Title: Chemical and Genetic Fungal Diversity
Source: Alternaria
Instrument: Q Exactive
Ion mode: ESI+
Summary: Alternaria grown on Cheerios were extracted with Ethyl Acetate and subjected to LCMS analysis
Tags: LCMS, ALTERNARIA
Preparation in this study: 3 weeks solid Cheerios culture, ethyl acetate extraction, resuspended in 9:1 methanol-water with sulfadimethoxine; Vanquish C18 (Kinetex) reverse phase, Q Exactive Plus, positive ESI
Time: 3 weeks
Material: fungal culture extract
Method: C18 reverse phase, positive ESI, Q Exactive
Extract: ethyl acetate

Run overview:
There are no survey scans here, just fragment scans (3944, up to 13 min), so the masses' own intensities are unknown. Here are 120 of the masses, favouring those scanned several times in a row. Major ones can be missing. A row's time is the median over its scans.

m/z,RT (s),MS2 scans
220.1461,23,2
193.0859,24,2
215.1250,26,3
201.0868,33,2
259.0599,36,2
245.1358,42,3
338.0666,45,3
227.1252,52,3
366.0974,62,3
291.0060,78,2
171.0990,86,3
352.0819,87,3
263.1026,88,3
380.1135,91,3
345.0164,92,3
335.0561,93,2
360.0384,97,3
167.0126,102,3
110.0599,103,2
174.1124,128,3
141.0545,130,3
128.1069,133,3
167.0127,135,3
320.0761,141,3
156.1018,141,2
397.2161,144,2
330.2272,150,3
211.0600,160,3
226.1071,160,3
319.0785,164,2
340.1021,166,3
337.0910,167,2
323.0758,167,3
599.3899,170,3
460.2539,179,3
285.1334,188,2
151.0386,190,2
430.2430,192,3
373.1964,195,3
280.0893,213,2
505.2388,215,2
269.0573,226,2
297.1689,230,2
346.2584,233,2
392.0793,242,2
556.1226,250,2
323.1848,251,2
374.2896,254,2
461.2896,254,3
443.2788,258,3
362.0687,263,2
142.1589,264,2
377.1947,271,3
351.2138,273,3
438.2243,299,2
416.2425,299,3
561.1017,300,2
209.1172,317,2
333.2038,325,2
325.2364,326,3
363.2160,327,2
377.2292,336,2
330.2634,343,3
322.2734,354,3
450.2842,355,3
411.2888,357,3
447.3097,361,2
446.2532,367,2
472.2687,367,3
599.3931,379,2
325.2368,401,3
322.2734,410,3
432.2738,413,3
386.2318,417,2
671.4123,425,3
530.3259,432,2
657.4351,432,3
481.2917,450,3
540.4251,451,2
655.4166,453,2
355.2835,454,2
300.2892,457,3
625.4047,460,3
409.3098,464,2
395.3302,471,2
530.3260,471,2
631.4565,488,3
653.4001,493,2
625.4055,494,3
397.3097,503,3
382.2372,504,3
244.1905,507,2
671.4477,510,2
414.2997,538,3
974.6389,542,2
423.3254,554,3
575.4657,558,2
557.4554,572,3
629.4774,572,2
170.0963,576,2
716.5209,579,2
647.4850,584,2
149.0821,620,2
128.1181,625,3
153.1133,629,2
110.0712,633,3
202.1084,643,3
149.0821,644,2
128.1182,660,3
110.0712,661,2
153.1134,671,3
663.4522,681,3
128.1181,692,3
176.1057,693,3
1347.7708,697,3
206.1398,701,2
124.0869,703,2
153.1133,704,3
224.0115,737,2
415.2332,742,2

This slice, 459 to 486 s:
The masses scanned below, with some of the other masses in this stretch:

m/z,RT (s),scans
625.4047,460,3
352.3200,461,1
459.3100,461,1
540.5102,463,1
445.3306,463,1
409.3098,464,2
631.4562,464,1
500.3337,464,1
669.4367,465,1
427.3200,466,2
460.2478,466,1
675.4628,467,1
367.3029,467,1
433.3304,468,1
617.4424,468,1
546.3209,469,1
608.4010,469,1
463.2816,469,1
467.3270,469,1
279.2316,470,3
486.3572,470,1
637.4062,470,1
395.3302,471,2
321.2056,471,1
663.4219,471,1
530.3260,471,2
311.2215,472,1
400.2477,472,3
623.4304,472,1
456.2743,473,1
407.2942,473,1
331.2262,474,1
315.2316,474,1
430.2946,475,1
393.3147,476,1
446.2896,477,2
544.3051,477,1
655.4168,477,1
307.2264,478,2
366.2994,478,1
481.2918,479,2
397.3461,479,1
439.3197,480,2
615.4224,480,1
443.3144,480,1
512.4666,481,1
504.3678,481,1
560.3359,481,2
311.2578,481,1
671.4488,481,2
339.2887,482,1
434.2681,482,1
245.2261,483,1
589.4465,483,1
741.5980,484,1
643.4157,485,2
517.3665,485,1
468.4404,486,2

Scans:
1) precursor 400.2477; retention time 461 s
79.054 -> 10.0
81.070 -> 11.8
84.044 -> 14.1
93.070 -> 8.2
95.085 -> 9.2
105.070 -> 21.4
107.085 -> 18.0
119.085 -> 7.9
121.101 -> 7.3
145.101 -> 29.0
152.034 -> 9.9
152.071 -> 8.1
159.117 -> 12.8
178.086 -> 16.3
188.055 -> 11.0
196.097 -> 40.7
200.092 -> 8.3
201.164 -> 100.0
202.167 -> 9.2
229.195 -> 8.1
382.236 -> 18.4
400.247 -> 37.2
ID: Formula C24H33NO4, ion [M+H]+. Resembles Altersetin (CC=CC=CC1C=CC2CC(C)CCC2C1(C)C(O)=C1C(=O)C(C(C)O)N=C1O) but not peak for peak; possibly an isomer. The isomer CC=CC=CC1C=CC2CC(C)CCC2C1(C)C(=O)c1c(O)[nH]c(C(C)O)c1O fits about as well.
Annotated peaks: 79.054: C6H7+; 81.070: C6H9+; 84.044: C4H6NO+; 93.070: C7H9+; 95.085: C7H11+; 105.070: C8H9+; 107.085: C8H11+; 119.085: C9H11+; 145.101: C11H13+; 152.034: C7H6NO3+; 152.071: C8H10NO2+; 159.117: C12H15+; 178.086: C10H12NO2+; 196.097: C10H14NO3+; 201.164: C15H21+; 382.236: C24H32NO3+ (loss of H2O); 400.247: precursor

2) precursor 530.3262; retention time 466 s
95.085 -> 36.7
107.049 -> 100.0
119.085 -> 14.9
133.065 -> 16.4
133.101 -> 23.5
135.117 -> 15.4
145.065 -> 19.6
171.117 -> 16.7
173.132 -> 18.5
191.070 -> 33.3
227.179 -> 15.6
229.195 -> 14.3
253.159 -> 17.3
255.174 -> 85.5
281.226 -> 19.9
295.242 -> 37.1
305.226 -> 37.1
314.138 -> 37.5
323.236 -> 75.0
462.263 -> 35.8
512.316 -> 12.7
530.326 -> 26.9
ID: Composition C34H44NO4+; not identified further. (p = 0.98).
Annotated peaks: 95.085: C7H11+; 107.049: C7H7O+; 119.085: C9H11+; 133.065: C9H9O+; 133.101: C10H13+; 135.117: C10H15+; 145.065: C10H9O+; 171.117: C13H15+; 173.132: C13H17+; 191.070: C11H11O3+; 227.179: C17H23+; 229.195: C17H25+; 253.159: C18H21O+; 255.174: C18H23O+; 281.226: C21H29+; 295.242: C22H31+; 305.226: C23H29+; 314.138: C18H20NO4+; 323.236: C23H31O+; 462.263: C29H36NO4+ (loss of C5H8); 512.316: C34H42NO3+ (loss of H2O); 530.326: precursor

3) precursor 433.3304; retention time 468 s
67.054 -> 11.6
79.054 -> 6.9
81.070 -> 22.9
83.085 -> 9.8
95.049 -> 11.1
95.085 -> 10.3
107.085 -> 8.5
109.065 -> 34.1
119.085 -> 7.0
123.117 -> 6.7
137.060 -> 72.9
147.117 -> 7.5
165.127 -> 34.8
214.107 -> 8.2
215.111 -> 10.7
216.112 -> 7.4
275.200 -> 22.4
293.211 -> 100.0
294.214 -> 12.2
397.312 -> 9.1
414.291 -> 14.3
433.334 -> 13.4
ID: Formula candidates: C27H45O4+ 0.60. Under C27H45O4+: fragments: 293.211 C18H29O3+, 275.200 C18H27O2+, 165.127 C11H17O+, 147.117 C11H15+, 137.060 C8H9O2+, 123.117 C9H15+, 119.085 C9H11+, 109.065 C7H9O+, 107.085 C8H11+, 95.085 C7H11+, 95.049 C6H7O+, 83.085 C6H11+, 81.070 C6H9+, 79.054 C6H7+, 67.054 C5H7+. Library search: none.

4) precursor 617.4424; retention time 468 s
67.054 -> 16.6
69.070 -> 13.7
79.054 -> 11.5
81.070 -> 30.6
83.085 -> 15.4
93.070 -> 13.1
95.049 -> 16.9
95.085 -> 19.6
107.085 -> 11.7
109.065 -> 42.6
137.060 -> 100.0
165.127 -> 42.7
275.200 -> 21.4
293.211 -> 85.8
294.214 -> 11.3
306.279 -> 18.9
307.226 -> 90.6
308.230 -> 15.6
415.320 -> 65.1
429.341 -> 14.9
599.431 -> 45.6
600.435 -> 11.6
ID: Ion C37H61O7+, likely [M+H]+ of C37H60O7; structure open. (p = 0.80).
Annotated peaks: 67.054: C5H7+; 69.070: C5H9+; 79.054: C6H7+; 81.070: C6H9+; 83.085: C6H11+; 93.070: C7H9+; 95.049: C6H7O+; 95.085: C7H11+; 107.085: C8H11+; 109.065: C7H9O+; 137.060: C8H9O2+; 165.127: C11H17O+; 275.200: C18H27O2+; 293.211: C18H29O3+; 307.226: C19H31O3+; 415.320: C27H43O3+; 599.431: C37H59O6+ (loss of H2O)

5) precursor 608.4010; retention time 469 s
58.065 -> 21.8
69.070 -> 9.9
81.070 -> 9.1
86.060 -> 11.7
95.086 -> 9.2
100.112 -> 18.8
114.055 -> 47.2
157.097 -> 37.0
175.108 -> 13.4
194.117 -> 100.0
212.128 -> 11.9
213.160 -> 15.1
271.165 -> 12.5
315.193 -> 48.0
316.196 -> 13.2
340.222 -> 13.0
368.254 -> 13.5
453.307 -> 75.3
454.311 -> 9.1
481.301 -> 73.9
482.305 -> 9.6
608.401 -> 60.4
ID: Ion C31H54N5O7+, likely [M+H]+ of C31H53N5O7; structure open. (p = 0.97).
Annotated peaks: 58.065: C3H8N+; 69.070: C5H9+; 81.070: C6H9+; 86.060: C4H8NO+; 95.086: C7H11+; 100.112: C6H14N+; 114.055: C5H8NO2+; 157.097: C7H13N2O2+; 175.108: C7H15N2O3+; 194.117: C11H16NO2+; 212.128: C11H18NO3+; 213.160: C11H21N2O2+; 271.165: C13H23N2O4+; 315.193: C18H25N3O2+•; 340.222: C17H30N3O4+; 368.254: C19H34N3O4+; 453.307: C23H41N4O5+; 481.301: C24H41N4O6+; 608.401: precursor
Ranked candidates for C31H53N5O7 [M+H]+: CCC(C)C1NC(=O)C2CCCN2C(=O)C(C(C)CC)OC(=O)CCNC(=O)C(C)N(C)C(=O)C(C(C)CC)N(C)C1=O: 0.07; CCC(C)C1N=C(O)C2CCCN2C(=O)C(CC(C)C)OC(=O)CCN=C(O)C(C)N(C)C(=O)C(C(C)CC)N(C)C1=O: 0.06; something else: 0.87

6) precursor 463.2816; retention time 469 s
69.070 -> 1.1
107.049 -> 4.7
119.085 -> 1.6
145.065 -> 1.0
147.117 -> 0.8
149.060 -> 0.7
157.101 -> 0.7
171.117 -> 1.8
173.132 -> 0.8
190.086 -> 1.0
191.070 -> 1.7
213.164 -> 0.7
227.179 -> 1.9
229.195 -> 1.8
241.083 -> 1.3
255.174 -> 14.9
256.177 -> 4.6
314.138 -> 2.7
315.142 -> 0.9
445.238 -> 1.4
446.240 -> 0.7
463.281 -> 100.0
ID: Composition C28H40NaO4+; not identified further. This ion alone may not settle the call. (p = 0.96).
Annotated peaks: 69.070: C5H9+; 107.049: C7H7O+; 119.085: C9H11+; 145.065: C10H9O+; 147.117: C11H15+; 149.060: C9H9O2+; 157.101: C12H13+; 171.117: C13H15+; 173.132: C13H17+; 191.070: C11H11O3+; 213.164: C16H21+; 227.179: C17H23+; 229.195: C17H25+; 241.083: C13H14NaO3+; 255.174: C18H23O+; 463.281: precursor

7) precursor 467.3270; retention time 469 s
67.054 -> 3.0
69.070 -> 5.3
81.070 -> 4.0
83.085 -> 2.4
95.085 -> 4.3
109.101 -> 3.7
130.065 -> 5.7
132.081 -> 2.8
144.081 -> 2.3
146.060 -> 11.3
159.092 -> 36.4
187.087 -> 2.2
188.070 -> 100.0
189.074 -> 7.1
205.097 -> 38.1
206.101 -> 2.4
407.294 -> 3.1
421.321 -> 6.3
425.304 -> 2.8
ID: [M+H]+ of FA 18:2 amide of tryptophan, C29H42N2O3; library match, given at the level the spectrum supports.
Annotated peaks: 81.070: C6H9+; 83.085: C6H11+; 95.085: C7H11+; 109.101: C8H13+; 130.065: C9H8N+; 132.081: C9H10N+; 144.081: C10H10N+; 146.060: C9H8NO+; 159.092: C10H11N2+; 187.087: C11H11N2O+; 188.070: C11H10NO2+; 205.097: C11H13N2O2+; 421.321: C28H41N2O+ (loss of CH2O2)

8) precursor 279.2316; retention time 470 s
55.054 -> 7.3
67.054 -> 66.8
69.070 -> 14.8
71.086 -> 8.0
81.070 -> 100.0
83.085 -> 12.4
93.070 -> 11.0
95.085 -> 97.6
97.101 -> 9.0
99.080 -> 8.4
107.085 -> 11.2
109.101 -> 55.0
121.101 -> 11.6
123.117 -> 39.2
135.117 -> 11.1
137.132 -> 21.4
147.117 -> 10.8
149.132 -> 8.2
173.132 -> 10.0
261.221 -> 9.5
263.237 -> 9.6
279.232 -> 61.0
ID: Composition C18H31O2+; not identified further. (p = 1.00).
Annotated peaks: 55.054: C4H7+; 67.054: C5H7+; 69.070: C5H9+; 71.086: C5H11+; 81.070: C6H9+; 83.085: C6H11+; 93.070: C7H9+; 95.085: C7H11+; 97.101: C7H13+; 99.080: C6H11O+; 107.085: C8H11+; 109.101: C8H13+; 123.117: C9H15+; 135.117: C10H15+; 137.132: C10H17+; 147.117: C11H15+; 149.132: C11H17+; 261.221: C18H29O+ (loss of H2O); 279.232: precursor

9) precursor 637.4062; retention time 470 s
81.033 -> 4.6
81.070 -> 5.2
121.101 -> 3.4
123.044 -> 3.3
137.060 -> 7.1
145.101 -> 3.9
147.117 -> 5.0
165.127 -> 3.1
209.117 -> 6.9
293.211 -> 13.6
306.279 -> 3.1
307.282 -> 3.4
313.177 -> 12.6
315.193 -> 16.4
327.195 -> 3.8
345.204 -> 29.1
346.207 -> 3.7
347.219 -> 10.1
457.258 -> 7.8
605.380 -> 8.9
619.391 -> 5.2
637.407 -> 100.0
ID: Ion C37H58NaO7+, likely [M+Na]+ of C37H58O7; structure open. A better scan would help confirm this. (p = 0.76).
Annotated peaks: 81.033: C5H5O+; 81.070: C6H9+; 123.044: C7H7O2+; 137.060: C8H9O2+; 145.101: C11H13+; 147.117: C11H15+; 165.127: C11H17O+; 209.117: C12H17O3+; 293.211: C18H29O3+; 313.177: C18H26NaO3+; 315.193: C18H28NaO3+; 327.195: C21H27O3+; 345.204: C19H30NaO4+; 347.219: C19H32NaO4+; 457.258: C27H37O6+; 605.380: C36H54NaO6+ (loss of CH4O); 637.407: precursor

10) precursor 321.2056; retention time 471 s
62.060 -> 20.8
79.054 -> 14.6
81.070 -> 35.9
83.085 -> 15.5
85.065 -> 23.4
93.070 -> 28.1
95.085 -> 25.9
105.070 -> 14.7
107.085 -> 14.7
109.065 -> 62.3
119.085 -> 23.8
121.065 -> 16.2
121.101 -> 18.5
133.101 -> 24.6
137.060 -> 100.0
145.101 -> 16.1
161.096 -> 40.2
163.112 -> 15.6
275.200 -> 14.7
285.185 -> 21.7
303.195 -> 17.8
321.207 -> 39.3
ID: Composition C19H29O4+; not identified further. (p = 1.00).
Annotated peaks: 79.054: C6H7+; 81.070: C6H9+; 83.085: C6H11+; 85.065: C5H9O+; 93.070: C7H9+; 95.085: C7H11+; 105.070: C8H9+; 107.085: C8H11+; 109.065: C7H9O+; 119.085: C9H11+; 121.065: C8H9O+; 133.101: C10H13+; 137.060: C8H9O2+; 145.101: C11H13+; 161.096: C11H13O+; 163.112: C11H15O+; 275.200: C18H27O2+ (loss of CH2O2); 285.185: C19H25O2+ (loss of 2 H2O); 303.195: C19H27O3+ (loss of H2O); 321.207: precursor

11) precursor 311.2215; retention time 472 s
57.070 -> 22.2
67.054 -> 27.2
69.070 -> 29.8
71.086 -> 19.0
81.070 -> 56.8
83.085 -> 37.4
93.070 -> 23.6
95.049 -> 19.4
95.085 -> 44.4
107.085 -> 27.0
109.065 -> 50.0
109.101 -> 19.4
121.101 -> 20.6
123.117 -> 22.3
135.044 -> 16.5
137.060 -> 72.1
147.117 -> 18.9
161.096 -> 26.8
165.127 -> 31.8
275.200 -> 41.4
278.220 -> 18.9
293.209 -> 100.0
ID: Ion C18H31O4+, likely [M+H]+ of C18H30O4; structure open. (p = 0.83).
Annotated peaks: 57.070: C4H9+; 67.054: C5H7+; 69.070: C5H9+; 71.086: C5H11+; 81.070: C6H9+; 83.085: C6H11+; 93.070: C7H9+; 95.049: C6H7O+; 95.085: C7H11+; 107.085: C8H11+; 109.065: C7H9O+; 109.101: C8H13+; 123.117: C9H15+; 135.044: C8H7O2+; 137.060: C8H9O2+; 147.117: C11H15+; 161.096: C11H13O+; 165.127: C11H17O+; 275.200: C18H27O2+ (loss of 2 H2O)

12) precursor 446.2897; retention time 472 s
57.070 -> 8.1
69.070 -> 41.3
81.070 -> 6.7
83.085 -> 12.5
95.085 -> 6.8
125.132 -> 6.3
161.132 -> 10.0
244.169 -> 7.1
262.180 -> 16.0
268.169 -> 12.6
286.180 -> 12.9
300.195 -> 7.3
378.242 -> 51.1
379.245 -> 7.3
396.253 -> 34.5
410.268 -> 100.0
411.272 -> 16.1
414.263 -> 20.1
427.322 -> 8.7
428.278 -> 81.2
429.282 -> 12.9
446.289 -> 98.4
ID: Composition C26H40NO5+; not identified further. (p = 0.99).
Annotated peaks: 57.070: C4H9+; 69.070: C5H9+; 81.070: C6H9+; 83.085: C6H11+; 95.085: C7H11+; 125.132: C9H17+; 161.132: C12H17+; 244.169: C16H22NO+; 262.180: C16H24NO2+; 268.169: C18H22NO+; 286.180: C18H24NO2+; 300.195: C19H26NO2+; 378.242: C25H32NO2+; 396.253: C25H34NO3+; 410.268: C26H36NO3+ (loss of 2 H2O); 414.263: C25H36NO4+ (loss of CH4O); 428.278: C26H38NO4+ (loss of H2O); 446.289: precursor

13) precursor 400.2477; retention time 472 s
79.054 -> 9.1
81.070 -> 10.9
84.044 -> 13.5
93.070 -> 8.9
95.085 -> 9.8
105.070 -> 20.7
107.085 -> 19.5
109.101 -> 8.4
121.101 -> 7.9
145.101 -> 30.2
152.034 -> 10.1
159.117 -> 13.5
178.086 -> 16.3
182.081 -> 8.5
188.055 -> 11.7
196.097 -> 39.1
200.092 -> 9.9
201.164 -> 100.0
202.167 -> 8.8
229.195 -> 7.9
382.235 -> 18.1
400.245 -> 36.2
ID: C24H33NO4, [M+H]+: Altersetin or an isomer (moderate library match). CC=CC=CC1C=CC2CC(C)CCC2C1(C)C(O)=C1C(=O)C(C(C)O)N=C1O Ambiguous: CC=CC=CC1C=CC2CC(C)CCC2C1(C)C(=O)c1c(O)[nH]c(C(C)O)c1O fits too.
Annotated peaks: 79.054: C6H7+; 81.070: C6H9+; 84.044: C4H6NO+; 93.070: C7H9+; 95.085: C7H11+; 105.070: C8H9+; 107.085: C8H11+; 109.101: C8H13+; 145.101: C11H13+; 152.034: C7H6NO3+; 159.117: C12H15+; 178.086: C10H12NO2+; 182.081: C9H12NO3+; 196.097: C10H14NO3+; 201.164: C15H21+; 400.245: precursor

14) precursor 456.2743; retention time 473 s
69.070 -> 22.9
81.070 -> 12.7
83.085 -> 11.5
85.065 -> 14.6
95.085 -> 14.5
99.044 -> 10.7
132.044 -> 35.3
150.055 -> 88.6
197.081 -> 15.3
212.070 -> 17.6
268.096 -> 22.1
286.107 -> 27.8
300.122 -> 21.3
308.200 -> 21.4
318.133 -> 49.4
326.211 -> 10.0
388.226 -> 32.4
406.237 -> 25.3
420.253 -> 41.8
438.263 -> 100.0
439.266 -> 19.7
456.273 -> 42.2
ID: Best ion formula, uncertain: C27H38NO5+. (p = 0.63).
Annotated peaks: 69.070: C5H9+; 81.070: C6H9+; 83.085: C6H11+; 85.065: C5H9O+; 95.085: C7H11+; 99.044: C5H7O2+; 132.044: C8H6NO+; 150.055: C8H8NO2+; 197.081: C10H13O4+; 212.070: C13H10NO2+; 268.096: C16H14NO3+; 286.107: C16H16NO4+; 300.122: C17H18NO4+; 308.200: C21H26NO+; 318.133: C17H20NO5+; 326.211: C21H28NO2+; 388.226: C26H30NO2+; 406.237: C26H32NO3+; 420.253: C27H34NO3+ (loss of 2 H2O); 438.263: C27H36NO4+ (loss of H2O); 456.273: precursor

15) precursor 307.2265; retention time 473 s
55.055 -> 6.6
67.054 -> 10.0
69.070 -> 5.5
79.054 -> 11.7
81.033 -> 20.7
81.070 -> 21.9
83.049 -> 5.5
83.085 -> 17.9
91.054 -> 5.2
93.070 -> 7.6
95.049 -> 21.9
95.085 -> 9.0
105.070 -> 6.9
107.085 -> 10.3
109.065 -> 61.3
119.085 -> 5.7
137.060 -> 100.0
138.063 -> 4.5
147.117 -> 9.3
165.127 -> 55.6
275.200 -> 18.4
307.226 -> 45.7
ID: Composition C19H31O3+; not identified further. (p = 1.00).
Annotated peaks: 55.055: C4H7+; 67.054: C5H7+; 69.070: C5H9+; 79.054: C6H7+; 81.033: C5H5O+; 81.070: C6H9+; 83.049: C5H7O+; 83.085: C6H11+; 91.054: C7H7+; 93.070: C7H9+; 95.049: C6H7O+; 95.085: C7H11+; 105.070: C8H9+; 107.085: C8H11+; 109.065: C7H9O+; 119.085: C9H11+; 137.060: C8H9O2+; 147.117: C11H15+; 165.127: C11H17O+; 275.200: C18H27O2+ (loss of CH4O); 307.226: precursor

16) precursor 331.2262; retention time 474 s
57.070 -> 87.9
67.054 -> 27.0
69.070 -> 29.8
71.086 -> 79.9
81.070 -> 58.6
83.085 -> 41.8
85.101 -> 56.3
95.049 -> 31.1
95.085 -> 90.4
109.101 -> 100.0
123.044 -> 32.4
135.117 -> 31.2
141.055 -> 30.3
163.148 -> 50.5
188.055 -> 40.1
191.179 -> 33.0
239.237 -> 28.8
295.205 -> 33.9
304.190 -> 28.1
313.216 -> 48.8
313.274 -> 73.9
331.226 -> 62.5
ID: Composition C21H31O3+; not identified further. (p = 1.00).
Annotated peaks: 57.070: C4H9+; 67.054: C5H7+; 69.070: C5H9+; 71.086: C5H11+; 81.070: C6H9+; 83.085: C6H11+; 85.101: C6H13+; 95.049: C6H7O+; 95.085: C7H11+; 109.101: C8H13+; 123.044: C7H7O2+; 135.117: C10H15+; 141.055: C7H9O3+; 163.148: C12H19+; 191.179: C14H23+; 295.205: C21H27O+ (loss of 2 H2O); 313.216: C21H29O2+ (loss of H2O); 331.226: precursor

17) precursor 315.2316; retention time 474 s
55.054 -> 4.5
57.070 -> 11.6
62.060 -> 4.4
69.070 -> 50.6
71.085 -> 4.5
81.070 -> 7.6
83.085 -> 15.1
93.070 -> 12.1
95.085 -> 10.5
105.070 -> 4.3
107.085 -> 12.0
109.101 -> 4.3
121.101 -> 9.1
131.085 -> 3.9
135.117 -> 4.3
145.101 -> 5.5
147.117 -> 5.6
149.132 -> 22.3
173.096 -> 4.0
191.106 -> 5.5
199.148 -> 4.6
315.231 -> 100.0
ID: Composition C21H31O2+; not identified further. (p = 1.00).
Annotated peaks: 55.054: C4H7+; 57.070: C4H9+; 69.070: C5H9+; 71.085: C5H11+; 81.070: C6H9+; 83.085: C6H11+; 93.070: C7H9+; 95.085: C7H11+; 105.070: C8H9+; 107.085: C8H11+; 109.101: C8H13+; 131.085: C10H11+; 135.117: C10H15+; 145.101: C11H13+; 147.117: C11H15+; 149.132: C11H17+; 173.096: C12H13O+; 191.106: C12H15O2+; 199.148: C15H19+; 315.231: precursor

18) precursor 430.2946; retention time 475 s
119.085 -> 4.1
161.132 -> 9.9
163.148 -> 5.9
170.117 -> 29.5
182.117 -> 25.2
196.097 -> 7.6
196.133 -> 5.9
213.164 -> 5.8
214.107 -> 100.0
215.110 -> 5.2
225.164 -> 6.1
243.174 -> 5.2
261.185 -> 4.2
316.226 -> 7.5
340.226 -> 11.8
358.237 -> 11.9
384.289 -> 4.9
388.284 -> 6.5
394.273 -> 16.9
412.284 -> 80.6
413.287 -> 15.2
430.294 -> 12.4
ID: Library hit: CCC(C)c1c(O)c(C(=O)C2C3C(C)CC(C)CC3C=CC2C2(C)OC2C)c(O)n1C; C26H39NO4; [M+H]+. Isomers are not excluded.
Annotated peaks: 119.085: C9H11+; 161.132: C12H17+; 163.148: C12H19+; 170.117: C9H16NO2+; 182.117: C10H16NO2+; 196.097: C10H14NO3+; 196.133: C11H18NO2+; 213.164: C16H21+; 214.107: C10H16NO4+; 225.164: C17H21+; 243.174: C17H23O+; 261.185: C17H25O2+; 316.226: C20H30NO2+; 340.226: C22H30NO2+ (loss of C4H10O2); 358.237: C22H32NO3+ (loss of C4H8O); 384.289: C25H38NO2+ (loss of CH2O2); 388.284: C24H38NO3+ (loss of C2H2O); 394.273: C26H36NO2+ (loss of 2 H2O); 412.284: C26H38NO3+ (loss of H2O); 430.294: precursor

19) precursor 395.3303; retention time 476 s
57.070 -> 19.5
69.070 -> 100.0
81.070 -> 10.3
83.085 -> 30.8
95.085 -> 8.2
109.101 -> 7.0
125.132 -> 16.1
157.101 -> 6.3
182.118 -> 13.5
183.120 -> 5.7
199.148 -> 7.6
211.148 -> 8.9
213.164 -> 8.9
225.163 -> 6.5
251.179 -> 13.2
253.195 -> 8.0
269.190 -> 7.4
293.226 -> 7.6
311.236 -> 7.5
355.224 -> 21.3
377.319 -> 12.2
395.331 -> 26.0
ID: Ion C28H43O+, likely [M+H]+ of C28H42O; structure open. (p = 0.76).
Annotated peaks: 57.070: C4H9+; 69.070: C5H9+; 81.070: C6H9+; 83.085: C6H11+; 95.085: C7H11+; 109.101: C8H13+; 125.132: C9H17+; 157.101: C12H13+; 199.148: C15H19+; 211.148: C16H19+; 213.164: C16H21+; 225.163: C17H21+; 251.179: C19H23+; 253.195: C19H25+; 269.190: C19H25O+; 293.226: C22H29+; 311.236: C22H31O+ (loss of C6H12); 377.319: C28H41+ (loss of H2O); 395.331: precursor
Ranked candidates: CC(C)C(C)C=CC(C)C1CC=C2C3=C(CCC21C)C1(C)CCC(O)CC1=CC3 as [M+H]+: 0.34; Cerevisterol, CC(C)C(C)C=CC(C)C1CCC2C3=CC(O)C4(O)CC(O)CCC4(C)C3CCC21C as [M+H-2H2O]+: 0.14; something else: 0.52

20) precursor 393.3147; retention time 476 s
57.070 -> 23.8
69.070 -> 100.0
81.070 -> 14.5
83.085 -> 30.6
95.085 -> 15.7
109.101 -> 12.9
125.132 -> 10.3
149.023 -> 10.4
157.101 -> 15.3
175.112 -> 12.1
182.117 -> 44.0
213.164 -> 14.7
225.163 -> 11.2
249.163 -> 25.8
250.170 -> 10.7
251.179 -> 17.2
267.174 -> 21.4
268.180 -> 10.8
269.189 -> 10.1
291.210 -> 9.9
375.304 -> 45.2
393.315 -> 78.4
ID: Composition C28H41O+; not identified further. (p = 0.96). Likely class: Steroids and steroid derivatives.
Annotated peaks: 57.070: C4H9+; 69.070: C5H9+; 81.070: C6H9+; 83.085: C6H11+; 95.085: C7H11+; 109.101: C8H13+; 125.132: C9H17+; 157.101: C12H13+; 175.112: C12H15O+; 213.164: C16H21+; 225.163: C17H21+; 249.163: C19H21+; 251.179: C19H23+; 267.174: C19H23O+; 269.189: C19H25O+; 291.210: C22H27+; 375.304: C28H39+ (loss of H2O); 393.315: precursor

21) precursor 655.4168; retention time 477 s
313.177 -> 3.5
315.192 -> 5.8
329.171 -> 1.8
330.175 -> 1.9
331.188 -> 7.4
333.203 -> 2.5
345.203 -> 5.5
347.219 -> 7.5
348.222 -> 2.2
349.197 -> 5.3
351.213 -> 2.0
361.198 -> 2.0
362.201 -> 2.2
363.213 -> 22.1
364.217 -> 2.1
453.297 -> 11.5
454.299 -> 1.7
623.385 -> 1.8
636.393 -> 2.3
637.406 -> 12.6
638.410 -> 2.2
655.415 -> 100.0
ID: Ion C37H60NaO8+, likely [M+Na]+ of C37H60O8; structure open. (p = 0.96).
Annotated peaks: 313.177: C18H26NaO3+; 315.192: C18H28NaO3+; 329.171: C18H26NaO4+; 331.188: C18H28NaO4+; 333.203: C18H30NaO4+; 345.203: C19H30NaO4+; 347.219: C19H32NaO4+; 351.213: C18H32NaO5+; 361.198: C19H30NaO5+; 363.213: C19H32NaO5+; 453.297: C27H42NaO4+; 637.406: C37H58NaO7+ (loss of H2O); 655.415: precursor

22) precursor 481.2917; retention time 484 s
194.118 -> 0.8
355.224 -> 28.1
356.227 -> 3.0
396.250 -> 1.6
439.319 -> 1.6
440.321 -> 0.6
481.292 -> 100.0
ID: Ion C28H42NaO5+, likely [M+Na]+ of C28H42O5; structure open. (p = 0.84).
Annotated peaks: 355.224: C21H32NaO3+; 481.292: precursor

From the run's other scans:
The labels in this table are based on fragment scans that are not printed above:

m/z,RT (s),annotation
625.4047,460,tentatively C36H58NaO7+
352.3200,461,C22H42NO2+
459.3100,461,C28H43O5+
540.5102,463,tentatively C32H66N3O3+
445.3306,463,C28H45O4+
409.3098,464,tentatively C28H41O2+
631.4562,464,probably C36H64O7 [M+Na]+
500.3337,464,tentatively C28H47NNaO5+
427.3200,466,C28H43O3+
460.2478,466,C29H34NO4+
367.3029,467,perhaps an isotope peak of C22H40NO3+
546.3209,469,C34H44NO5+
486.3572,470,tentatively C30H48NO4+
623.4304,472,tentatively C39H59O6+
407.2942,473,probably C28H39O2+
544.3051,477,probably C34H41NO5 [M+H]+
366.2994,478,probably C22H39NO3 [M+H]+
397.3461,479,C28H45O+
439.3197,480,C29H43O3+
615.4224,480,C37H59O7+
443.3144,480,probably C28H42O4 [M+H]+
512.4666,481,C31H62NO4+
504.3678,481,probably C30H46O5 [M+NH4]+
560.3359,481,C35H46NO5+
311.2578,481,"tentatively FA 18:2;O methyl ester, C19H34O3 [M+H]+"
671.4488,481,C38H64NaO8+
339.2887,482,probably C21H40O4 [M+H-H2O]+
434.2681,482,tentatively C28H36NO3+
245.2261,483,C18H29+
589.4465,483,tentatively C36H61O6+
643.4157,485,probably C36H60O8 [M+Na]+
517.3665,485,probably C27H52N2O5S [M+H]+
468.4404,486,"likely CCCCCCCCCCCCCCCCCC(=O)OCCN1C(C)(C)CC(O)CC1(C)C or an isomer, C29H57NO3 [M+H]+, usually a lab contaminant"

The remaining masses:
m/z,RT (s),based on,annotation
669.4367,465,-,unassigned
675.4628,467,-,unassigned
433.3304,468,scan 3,unassigned
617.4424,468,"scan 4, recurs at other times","probably C37H60O7 [M+H]+ (perhaps background, or a peak's tail)"
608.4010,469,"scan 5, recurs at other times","probably C31H53N5O7 [M+H]+ (perhaps background, or a peak's tail)"
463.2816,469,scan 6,probably C28H40NaO4+
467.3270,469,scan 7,"putatively FA 18:2 amide of tryptophan, C29H42N2O3 [M+H]+"
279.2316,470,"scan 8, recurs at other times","C18H31O2+ (perhaps background, or a peak's tail)"
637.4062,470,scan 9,probably C37H58O7 [M+Na]+
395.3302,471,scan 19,probably C28H42O [M+H]+
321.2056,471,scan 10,C19H29O4+
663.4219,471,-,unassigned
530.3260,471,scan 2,C34H44NO4+
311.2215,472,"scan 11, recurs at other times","probably C18H30O4 [M+H]+ (perhaps background, or a peak's tail)"
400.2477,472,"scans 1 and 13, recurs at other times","tentatively Altersetin or an isomer, C24H33NO4 [M+H]+ (perhaps background, or a peak's tail)"
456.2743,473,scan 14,tentatively C27H38NO5+
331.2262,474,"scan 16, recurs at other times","C21H31O3+ (perhaps background, or a peak's tail)"
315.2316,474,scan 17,C21H31O2+
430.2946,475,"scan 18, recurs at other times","putatively CCC(C)c1c(O)c(C(=O)C2C3C(C)CC(C)CC3C=CC2C2(C)OC2C)c(O)n1C, C26H39NO4 [M+H]+ (perhaps background, or a peak's tail)"
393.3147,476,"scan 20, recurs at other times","C28H41O+ (perhaps background, or a peak's tail)"
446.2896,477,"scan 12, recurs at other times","C26H40NO5+ (perhaps background, or a peak's tail)"
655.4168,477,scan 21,probably C37H60O8 [M+Na]+
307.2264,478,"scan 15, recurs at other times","C19H31O3+ (perhaps background, or a peak's tail)"
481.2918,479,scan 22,probably C28H42O5 [M+Na]+
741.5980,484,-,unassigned